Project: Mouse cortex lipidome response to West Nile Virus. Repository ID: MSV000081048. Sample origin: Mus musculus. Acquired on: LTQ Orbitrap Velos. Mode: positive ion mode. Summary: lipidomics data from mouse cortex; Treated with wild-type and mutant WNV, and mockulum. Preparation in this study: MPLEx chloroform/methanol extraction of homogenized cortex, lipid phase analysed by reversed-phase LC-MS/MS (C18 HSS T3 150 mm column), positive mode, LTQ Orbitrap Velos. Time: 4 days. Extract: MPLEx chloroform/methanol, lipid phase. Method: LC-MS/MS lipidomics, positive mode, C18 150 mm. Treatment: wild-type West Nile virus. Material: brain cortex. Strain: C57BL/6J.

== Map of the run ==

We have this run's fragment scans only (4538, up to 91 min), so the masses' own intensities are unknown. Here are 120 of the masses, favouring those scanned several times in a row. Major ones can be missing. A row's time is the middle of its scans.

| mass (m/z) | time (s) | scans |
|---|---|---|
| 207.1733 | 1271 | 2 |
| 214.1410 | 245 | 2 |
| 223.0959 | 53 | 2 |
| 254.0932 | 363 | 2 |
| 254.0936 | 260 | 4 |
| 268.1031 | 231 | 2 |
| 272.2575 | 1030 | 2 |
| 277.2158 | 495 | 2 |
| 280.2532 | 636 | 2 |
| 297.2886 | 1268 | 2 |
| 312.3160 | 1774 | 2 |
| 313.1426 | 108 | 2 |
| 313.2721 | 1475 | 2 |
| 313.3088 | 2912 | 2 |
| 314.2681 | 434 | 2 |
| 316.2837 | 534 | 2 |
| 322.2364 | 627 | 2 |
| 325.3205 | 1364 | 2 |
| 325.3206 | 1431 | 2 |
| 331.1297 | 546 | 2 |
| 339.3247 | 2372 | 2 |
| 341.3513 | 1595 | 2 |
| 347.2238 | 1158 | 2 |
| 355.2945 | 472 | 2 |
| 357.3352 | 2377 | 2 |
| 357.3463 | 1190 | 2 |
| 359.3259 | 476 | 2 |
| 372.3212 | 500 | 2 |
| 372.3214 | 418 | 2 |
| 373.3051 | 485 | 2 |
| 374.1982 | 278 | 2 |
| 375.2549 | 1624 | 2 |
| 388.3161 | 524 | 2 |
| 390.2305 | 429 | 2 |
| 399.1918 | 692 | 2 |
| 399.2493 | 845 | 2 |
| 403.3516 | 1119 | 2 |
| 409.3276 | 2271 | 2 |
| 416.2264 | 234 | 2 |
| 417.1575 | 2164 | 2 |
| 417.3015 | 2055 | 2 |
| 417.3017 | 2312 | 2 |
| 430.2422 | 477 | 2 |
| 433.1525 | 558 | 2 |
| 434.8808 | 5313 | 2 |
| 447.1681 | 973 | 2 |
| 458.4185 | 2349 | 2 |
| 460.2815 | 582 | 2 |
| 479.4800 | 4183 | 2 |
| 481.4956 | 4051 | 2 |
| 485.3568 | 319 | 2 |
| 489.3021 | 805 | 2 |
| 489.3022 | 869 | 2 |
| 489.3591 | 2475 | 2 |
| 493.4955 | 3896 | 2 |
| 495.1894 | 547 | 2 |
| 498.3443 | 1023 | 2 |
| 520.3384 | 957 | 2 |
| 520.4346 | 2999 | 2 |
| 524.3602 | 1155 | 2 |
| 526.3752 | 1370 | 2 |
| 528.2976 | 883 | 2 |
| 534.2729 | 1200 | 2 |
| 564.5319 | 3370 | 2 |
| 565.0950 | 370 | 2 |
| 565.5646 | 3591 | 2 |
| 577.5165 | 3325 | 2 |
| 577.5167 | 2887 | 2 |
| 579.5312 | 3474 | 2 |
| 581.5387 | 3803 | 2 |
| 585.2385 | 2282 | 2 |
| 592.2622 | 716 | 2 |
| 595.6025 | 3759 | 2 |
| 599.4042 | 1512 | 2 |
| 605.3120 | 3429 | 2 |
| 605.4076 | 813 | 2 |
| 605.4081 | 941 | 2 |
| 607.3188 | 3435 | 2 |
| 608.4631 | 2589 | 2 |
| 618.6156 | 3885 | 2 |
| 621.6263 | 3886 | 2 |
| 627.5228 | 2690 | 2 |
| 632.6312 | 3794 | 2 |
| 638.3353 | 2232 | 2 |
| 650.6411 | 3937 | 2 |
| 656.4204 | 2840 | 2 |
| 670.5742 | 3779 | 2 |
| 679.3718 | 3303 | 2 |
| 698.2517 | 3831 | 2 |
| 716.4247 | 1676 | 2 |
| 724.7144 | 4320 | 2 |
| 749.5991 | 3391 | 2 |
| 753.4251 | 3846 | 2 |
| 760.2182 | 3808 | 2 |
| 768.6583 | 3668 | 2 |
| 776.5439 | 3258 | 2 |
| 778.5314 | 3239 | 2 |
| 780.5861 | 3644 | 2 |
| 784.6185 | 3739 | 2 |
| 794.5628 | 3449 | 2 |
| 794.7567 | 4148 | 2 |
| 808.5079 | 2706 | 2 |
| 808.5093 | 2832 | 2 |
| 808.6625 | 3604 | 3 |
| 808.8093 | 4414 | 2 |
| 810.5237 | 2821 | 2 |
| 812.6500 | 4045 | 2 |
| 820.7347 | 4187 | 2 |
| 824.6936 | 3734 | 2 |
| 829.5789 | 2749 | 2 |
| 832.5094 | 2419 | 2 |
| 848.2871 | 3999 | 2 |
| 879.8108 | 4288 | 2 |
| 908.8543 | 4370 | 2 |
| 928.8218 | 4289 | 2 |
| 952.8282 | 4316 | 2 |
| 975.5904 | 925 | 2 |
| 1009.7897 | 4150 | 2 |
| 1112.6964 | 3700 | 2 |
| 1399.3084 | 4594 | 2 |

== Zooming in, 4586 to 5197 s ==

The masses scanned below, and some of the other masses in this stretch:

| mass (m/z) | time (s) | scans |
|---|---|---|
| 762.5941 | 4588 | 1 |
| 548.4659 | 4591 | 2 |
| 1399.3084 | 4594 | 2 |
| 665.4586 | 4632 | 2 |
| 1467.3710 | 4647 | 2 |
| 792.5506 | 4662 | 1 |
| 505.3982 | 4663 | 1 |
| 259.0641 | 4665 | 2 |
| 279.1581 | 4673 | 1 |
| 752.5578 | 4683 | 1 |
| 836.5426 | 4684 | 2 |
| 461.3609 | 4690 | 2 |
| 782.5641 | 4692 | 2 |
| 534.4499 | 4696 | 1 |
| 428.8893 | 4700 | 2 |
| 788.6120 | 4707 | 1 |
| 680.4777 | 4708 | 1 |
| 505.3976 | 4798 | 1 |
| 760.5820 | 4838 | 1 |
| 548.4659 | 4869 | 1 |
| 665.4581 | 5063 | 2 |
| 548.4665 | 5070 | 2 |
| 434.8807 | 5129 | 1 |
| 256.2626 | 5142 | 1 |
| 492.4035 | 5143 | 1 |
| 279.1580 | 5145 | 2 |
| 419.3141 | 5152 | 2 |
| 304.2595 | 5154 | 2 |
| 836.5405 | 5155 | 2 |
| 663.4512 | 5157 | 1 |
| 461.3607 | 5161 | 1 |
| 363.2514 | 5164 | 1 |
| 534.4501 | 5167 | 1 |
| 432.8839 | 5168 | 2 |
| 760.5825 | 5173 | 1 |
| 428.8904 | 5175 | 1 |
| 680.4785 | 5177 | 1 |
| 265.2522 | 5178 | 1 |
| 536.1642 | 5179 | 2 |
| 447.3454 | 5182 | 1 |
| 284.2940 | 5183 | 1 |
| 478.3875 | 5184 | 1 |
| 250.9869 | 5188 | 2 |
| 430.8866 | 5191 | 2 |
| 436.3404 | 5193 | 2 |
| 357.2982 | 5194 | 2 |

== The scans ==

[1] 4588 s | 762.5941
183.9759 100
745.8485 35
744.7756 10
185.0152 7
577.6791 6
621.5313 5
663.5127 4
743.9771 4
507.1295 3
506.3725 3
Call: Tentative composition C42H85NO8P+. A better scan would help confirm this.
Peaks: 663.5127 = C40H72O5P+

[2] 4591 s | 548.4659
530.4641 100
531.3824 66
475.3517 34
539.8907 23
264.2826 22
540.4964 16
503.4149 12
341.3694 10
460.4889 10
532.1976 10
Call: Tentative composition C34H62NO4+. Some main peaks are unassigned, so the spectrum may be mixed.

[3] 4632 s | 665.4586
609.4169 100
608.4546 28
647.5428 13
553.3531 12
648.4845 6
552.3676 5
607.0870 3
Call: Tentative composition C42H64O4P+. What was isolated is the M+2 isotope of that ion.

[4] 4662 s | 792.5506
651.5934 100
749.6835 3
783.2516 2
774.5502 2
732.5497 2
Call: Ion formula C45H79NO8P+; adduct and structure open. Likely class: Glycerophospholipids. A better scan would help confirm this.

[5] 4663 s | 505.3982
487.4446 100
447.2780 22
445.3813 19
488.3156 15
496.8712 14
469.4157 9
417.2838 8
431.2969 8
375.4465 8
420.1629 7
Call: Tentative composition C30H53N2O4+. A better scan would help confirm this.

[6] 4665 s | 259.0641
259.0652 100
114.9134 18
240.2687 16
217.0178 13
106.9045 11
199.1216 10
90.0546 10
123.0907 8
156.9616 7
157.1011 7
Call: Mass differences fit C3H6 to 217.0178.

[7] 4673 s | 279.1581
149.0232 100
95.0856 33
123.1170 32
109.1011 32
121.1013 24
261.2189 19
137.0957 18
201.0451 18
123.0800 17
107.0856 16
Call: C16H23O4+; most likely C16H22O4 as [M+H]+. No structure assigned. Likely class: Benzene and substituted derivatives.
Peaks: 149.0232 = C8H5O3+; 137.0957 = C9H13O+; 123.1170 = C9H15+; 123.0800 = C8H11O+; 121.1013 = C9H13+; 109.1011 = C8H13+; 107.0856 = C8H11+; 95.0856 = C7H11+

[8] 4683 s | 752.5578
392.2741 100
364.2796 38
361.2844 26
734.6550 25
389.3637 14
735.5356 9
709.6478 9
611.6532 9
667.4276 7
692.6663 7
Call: Tentative composition C43H79NO7P+. A better scan would help confirm this.

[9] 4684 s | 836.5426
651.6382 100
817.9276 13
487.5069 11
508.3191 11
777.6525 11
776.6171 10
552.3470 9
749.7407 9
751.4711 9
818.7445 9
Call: Tentative composition C46H79NO10P+. A better scan would help confirm this.

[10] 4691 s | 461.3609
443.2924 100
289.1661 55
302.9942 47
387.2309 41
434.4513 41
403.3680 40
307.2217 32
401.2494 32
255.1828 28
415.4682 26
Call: Tentative composition C29H49O4+. A better scan would help confirm this. Some main peaks are unassigned, so the spectrum may be mixed.

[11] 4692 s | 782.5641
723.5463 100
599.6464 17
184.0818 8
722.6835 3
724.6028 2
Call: Tentative composition C42H82NNaO8P+. Some main peaks are unassigned, so the spectrum may be mixed.

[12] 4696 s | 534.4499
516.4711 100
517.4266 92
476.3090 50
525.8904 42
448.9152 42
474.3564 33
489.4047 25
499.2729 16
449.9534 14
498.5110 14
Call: Tentative composition C33H60NO4+.

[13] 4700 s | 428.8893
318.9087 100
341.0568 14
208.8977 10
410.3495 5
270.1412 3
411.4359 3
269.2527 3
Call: Reads as inorganic or metal-containing ion.

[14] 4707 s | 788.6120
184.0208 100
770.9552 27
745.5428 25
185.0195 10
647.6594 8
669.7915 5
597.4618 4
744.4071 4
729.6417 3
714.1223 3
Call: Tentative composition C44H87NO8P+. A better scan would help confirm this.

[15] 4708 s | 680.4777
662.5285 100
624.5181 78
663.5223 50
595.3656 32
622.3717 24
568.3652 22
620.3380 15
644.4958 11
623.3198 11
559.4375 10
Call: Tentative composition C42H67NO4P+. Another ion of the same compound would help confirm this.

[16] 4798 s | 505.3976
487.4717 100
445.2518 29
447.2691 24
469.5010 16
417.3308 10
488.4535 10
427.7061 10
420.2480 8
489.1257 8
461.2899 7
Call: Tentative composition C30H53N2O4+. A better scan would help confirm this. Some main peaks are unassigned, so the spectrum may be mixed.

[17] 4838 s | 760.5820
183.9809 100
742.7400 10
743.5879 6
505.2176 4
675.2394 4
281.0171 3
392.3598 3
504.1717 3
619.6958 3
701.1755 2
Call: Tentative composition C42H83NO8P+. Another ion of the same compound would help confirm this.

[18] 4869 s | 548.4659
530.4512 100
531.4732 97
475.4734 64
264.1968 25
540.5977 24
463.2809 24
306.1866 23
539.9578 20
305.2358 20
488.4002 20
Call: Tentative composition C34H62NO4+.

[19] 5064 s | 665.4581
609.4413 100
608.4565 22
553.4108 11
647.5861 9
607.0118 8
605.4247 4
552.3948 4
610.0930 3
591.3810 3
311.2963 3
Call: Tentatively Tris(2,4-di-tert-butylphenyl)phosphate, CC(C)(C)c1ccc(OP(=O)(Oc2ccc(C(C)(C)C)cc2C(C)(C)C)Oc2ccc(C(C)(C)C)cc2C(C)(C)C)c(C(C)(C)C)c1 (C42H63O4P, [M+H]+). What was isolated is the M+2 isotope of that ion.

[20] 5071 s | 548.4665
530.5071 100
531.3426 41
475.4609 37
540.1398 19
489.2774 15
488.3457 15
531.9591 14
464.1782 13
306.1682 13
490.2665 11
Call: Tentative composition C34H62NO4+. A better scan would help confirm this. Some main peaks are unassigned, so the spectrum may be mixed.

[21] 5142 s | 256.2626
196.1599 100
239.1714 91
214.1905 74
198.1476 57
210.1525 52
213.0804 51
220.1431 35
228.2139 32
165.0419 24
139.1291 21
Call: Tentative composition C16H34NO+.

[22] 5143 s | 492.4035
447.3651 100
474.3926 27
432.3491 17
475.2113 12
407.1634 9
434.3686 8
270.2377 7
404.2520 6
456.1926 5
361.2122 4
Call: Tentative composition C30H54NO4+.

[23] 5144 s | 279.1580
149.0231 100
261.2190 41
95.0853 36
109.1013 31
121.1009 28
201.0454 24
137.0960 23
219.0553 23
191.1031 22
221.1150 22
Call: C16H23O4+; most likely C16H22O4 as [M+H]+. No structure assigned.
Peaks: 149.0231 = C8H5O3+; 137.0960 = C9H13O+; 121.1009 = C9H13+; 109.1013 = C8H13+; 95.0853 = C7H11+

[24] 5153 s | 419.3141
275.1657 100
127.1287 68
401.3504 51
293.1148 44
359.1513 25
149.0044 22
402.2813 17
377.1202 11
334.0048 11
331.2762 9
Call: Tentative composition C26H43O4+. Some main peaks are unassigned, so the spectrum may be mixed.

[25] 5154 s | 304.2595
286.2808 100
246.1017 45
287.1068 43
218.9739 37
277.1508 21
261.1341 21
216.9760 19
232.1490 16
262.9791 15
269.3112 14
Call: Tentative composition C18H35NNaO+. Another ion of the same compound would help confirm this. Some main peaks are unassigned, so the spectrum may be mixed.

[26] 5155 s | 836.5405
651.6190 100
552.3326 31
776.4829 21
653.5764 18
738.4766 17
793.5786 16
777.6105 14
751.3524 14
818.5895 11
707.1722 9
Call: Tentative composition C46H79NO10P+.

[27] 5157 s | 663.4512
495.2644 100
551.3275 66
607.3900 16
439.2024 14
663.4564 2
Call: [M+H]+ of C42H63O4P, probably Tris(2,4-di-tert-butylphenyl)phosphate, CC(C)(C)c1ccc(OP(=O)(Oc2ccc(C(C)(C)C)cc2C(C)(C)C)Oc2ccc(C(C)(C)C)cc2C(C)(C)C)c(C(C)(C)C)c1.
Peaks: 663.4564 = precursor; 607.3900 = C38H56O4P+; 551.3275 = C34H48O4P+; 495.2644 = C30H40O4P+; 439.2024 = C26H32O4P+
Structure candidates for C42H63O4P [M+H]+, most likely first: Tris(2,4-di-tert-butylphenyl)phosphate, CC(C)(C)c1ccc(OP(=O)(Oc2ccc(C(C)(C)C)cc2C(C)(C)C)Oc2ccc(C(C)(C)C)cc2C(C)(C)C)c(C(C)(C)C)c1 (0.80); tris(3,5-ditert-butylphenyl) phosphate, CC(C)(C)c1cc(OP(=O)(Oc2cc(C(C)(C)C)cc(C(C)(C)C)c2)Oc2cc(C(C)(C)C)cc(C(C)(C)C)c2)cc(C(C)(C)C)c1 (0.04); other (0.16)

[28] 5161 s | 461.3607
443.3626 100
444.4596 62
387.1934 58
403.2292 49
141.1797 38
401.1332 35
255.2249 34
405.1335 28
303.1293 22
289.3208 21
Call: Tentative composition C29H49O4+. A better scan would help confirm this. Some main peaks are unassigned, so the spectrum may be mixed.

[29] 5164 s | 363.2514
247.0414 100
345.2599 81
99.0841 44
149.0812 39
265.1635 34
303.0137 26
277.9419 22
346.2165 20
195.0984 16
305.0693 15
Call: Tentative composition C22H35O4+. Some main peaks are unassigned, so the spectrum may be mixed.

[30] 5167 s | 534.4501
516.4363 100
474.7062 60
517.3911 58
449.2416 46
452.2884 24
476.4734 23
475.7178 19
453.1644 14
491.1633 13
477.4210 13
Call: Tentative composition C33H60NO4+.

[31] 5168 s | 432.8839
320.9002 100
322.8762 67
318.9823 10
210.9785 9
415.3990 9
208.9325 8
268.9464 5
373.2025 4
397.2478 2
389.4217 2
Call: Reads as inorganic or metal-containing ion. A better scan would help confirm this.

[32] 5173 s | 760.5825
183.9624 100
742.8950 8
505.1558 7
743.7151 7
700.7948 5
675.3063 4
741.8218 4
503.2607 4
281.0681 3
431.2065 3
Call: Ion formula C42H83NO8P+; adduct and structure open. A better scan would help confirm this.

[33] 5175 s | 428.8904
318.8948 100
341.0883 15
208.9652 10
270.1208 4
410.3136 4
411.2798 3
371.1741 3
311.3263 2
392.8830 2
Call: Tentative composition C9H16Cl6O4P+. A better scan would help confirm this. Some main peaks are unassigned, so the spectrum may be mixed.

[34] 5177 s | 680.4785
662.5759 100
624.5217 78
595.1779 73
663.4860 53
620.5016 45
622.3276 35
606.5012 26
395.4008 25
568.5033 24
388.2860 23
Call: Tentative composition C42H67NO4P+. Another ion of the same compound would help confirm this.

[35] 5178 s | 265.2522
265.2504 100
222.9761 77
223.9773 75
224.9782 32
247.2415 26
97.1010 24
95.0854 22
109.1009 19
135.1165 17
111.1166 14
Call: Mass differences fit H2O to 247.2415. By mass alone: 135.1165 C10H15+, 111.1166 C8H15+, 109.1009 C8H13+, 97.1010 C7H13+, 95.0854 C7H11+.

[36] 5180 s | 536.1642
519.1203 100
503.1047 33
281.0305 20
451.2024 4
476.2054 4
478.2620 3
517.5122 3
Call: Reads as siloxane background ion. A better scan would help confirm this.

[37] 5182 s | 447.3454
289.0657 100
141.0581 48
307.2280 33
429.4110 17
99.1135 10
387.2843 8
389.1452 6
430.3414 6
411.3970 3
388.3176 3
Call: Tentative composition C28H47O4+. A better scan would help confirm this. Some main peaks are unassigned, so the spectrum may be mixed.

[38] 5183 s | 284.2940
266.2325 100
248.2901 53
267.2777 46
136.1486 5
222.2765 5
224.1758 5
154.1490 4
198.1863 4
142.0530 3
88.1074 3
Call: Tentative composition C18H38NO+.

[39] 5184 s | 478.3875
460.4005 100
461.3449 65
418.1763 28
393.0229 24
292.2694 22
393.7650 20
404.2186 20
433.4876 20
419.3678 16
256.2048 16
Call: Tentative composition C29H52NO4+. A better scan would help confirm this.

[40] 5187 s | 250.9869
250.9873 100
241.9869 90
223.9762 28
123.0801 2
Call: Reads as inorganic or metal-containing ion.

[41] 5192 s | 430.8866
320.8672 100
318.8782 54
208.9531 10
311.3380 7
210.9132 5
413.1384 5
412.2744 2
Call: Reads as inorganic or metal-containing ion.

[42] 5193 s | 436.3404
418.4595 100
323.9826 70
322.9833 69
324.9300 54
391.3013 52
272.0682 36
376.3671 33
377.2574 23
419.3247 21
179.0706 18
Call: Tentative composition C26H46NO4+. Some main peaks are unassigned, so the spectrum may be mixed.

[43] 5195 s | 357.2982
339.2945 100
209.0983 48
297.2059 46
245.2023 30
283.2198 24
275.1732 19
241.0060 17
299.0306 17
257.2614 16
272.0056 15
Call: Tentative composition C21H41O4+.

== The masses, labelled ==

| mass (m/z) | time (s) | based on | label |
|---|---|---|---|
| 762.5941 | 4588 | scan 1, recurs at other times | tentatively C42H85NO8P+ (perhaps background, or a peak's tail) |
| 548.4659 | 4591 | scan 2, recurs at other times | tentatively C34H62NO4+ (the spectrum may be mixed) (perhaps background, or a peak's tail) |
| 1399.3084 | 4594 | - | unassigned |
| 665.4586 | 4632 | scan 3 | perhaps an isotope peak of C42H64O4P+ |
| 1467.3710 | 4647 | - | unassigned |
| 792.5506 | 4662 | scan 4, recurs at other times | probably C45H79NO8P+ (perhaps background, or a peak's tail) |
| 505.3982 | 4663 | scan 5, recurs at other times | tentatively C30H53N2O4+ (perhaps background, or a peak's tail) |
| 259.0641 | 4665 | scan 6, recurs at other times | unassigned (perhaps background, or a peak's tail) |
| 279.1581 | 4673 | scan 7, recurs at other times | probably C16H22O4 [M+H]+ (perhaps background, or a peak's tail) |
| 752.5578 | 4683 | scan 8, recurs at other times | tentatively C43H79NO7P+ (perhaps background, or a peak's tail) |
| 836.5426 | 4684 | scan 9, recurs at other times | tentatively C46H79NO10P+ (perhaps background, or a peak's tail) |
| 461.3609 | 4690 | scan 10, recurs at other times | tentatively C29H49O4+ (the spectrum may be mixed) (perhaps background, or a peak's tail) |
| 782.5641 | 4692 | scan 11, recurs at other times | tentatively C42H82NNaO8P+ (the spectrum may be mixed) (perhaps background, or a peak's tail) |
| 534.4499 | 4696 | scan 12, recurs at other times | tentatively C33H60NO4+ (perhaps background, or a peak's tail) |
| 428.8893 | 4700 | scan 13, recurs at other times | probably an inorganic or metal-containing ion (perhaps background, or a peak's tail) |
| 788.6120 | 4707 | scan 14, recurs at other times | tentatively C44H87NO8P+ (perhaps background, or a peak's tail) |
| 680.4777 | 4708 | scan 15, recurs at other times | tentatively C42H67NO4P+ (perhaps background, or a peak's tail) |
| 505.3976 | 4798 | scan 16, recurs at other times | tentatively C30H53N2O4+ (the spectrum may be mixed) (perhaps background, or a peak's tail) |
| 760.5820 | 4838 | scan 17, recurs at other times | tentatively C42H83NO8P+ (perhaps background, or a peak's tail) |
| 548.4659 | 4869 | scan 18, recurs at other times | tentatively C34H62NO4+ (perhaps background, or a peak's tail) |
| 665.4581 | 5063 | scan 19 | perhaps an isotope peak of C42H64O4P+ |
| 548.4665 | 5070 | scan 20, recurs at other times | tentatively C34H62NO4+ (the spectrum may be mixed) (perhaps background, or a peak's tail) |
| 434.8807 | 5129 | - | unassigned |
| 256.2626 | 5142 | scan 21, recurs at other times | tentatively C16H34NO+ (perhaps background, or a peak's tail) |
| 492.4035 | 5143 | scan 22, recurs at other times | tentatively C30H54NO4+ (perhaps background, or a peak's tail) |
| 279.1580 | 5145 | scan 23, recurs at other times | probably C16H22O4 [M+H]+ (perhaps background, or a peak's tail) |
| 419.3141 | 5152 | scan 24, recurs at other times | tentatively C26H43O4+ (the spectrum may be mixed) (perhaps background, or a peak's tail) |
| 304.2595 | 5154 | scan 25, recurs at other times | tentatively C18H35NNaO+ (the spectrum may be mixed) (perhaps background, or a peak's tail) |
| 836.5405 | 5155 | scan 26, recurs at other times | tentatively C46H79NO10P+ (perhaps background, or a peak's tail) |
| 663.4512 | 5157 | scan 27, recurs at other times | likely Tris(2,4-di-tert-butylphenyl)phosphate, C42H63O4P [M+H]+, usually a lab contaminant (perhaps background, or a peak's tail) |
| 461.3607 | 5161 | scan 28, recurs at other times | tentatively C29H49O4+ (the spectrum may be mixed) (perhaps background, or a peak's tail) |
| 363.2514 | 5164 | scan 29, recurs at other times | tentatively C22H35O4+ (the spectrum may be mixed) (perhaps background, or a peak's tail) |
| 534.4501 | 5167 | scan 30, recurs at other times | tentatively C33H60NO4+ (perhaps background, or a peak's tail) |
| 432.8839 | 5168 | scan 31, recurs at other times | probably an inorganic or metal-containing ion (perhaps background, or a peak's tail) |
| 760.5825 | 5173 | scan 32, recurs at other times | probably C42H83NO8P+ (perhaps background, or a peak's tail) |
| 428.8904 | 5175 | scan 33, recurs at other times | tentatively C9H16Cl6O4P+ (the spectrum may be mixed) (perhaps background, or a peak's tail) |
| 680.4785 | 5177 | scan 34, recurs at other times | tentatively C42H67NO4P+ (perhaps background, or a peak's tail) |
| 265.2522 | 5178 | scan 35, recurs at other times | unassigned (perhaps background, or a peak's tail) |
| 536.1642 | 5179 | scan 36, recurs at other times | probably a siloxane background ion (perhaps background, or a peak's tail) |
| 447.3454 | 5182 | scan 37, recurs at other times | tentatively C28H47O4+ (the spectrum may be mixed) (perhaps background, or a peak's tail) |
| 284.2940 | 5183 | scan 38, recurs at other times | tentatively C18H38NO+ (perhaps background, or a peak's tail) |
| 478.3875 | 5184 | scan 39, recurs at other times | tentatively C29H52NO4+ (perhaps background, or a peak's tail) |
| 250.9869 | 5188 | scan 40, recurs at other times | probably an inorganic or metal-containing ion (perhaps background, or a peak's tail) |
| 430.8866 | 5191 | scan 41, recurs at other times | probably an inorganic or metal-containing ion (perhaps background, or a peak's tail) |
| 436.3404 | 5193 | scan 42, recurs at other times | tentatively C26H46NO4+ (the spectrum may be mixed) (perhaps background, or a peak's tail) |
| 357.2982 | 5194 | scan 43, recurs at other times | tentatively C21H41O4+ (perhaps background, or a peak's tail) |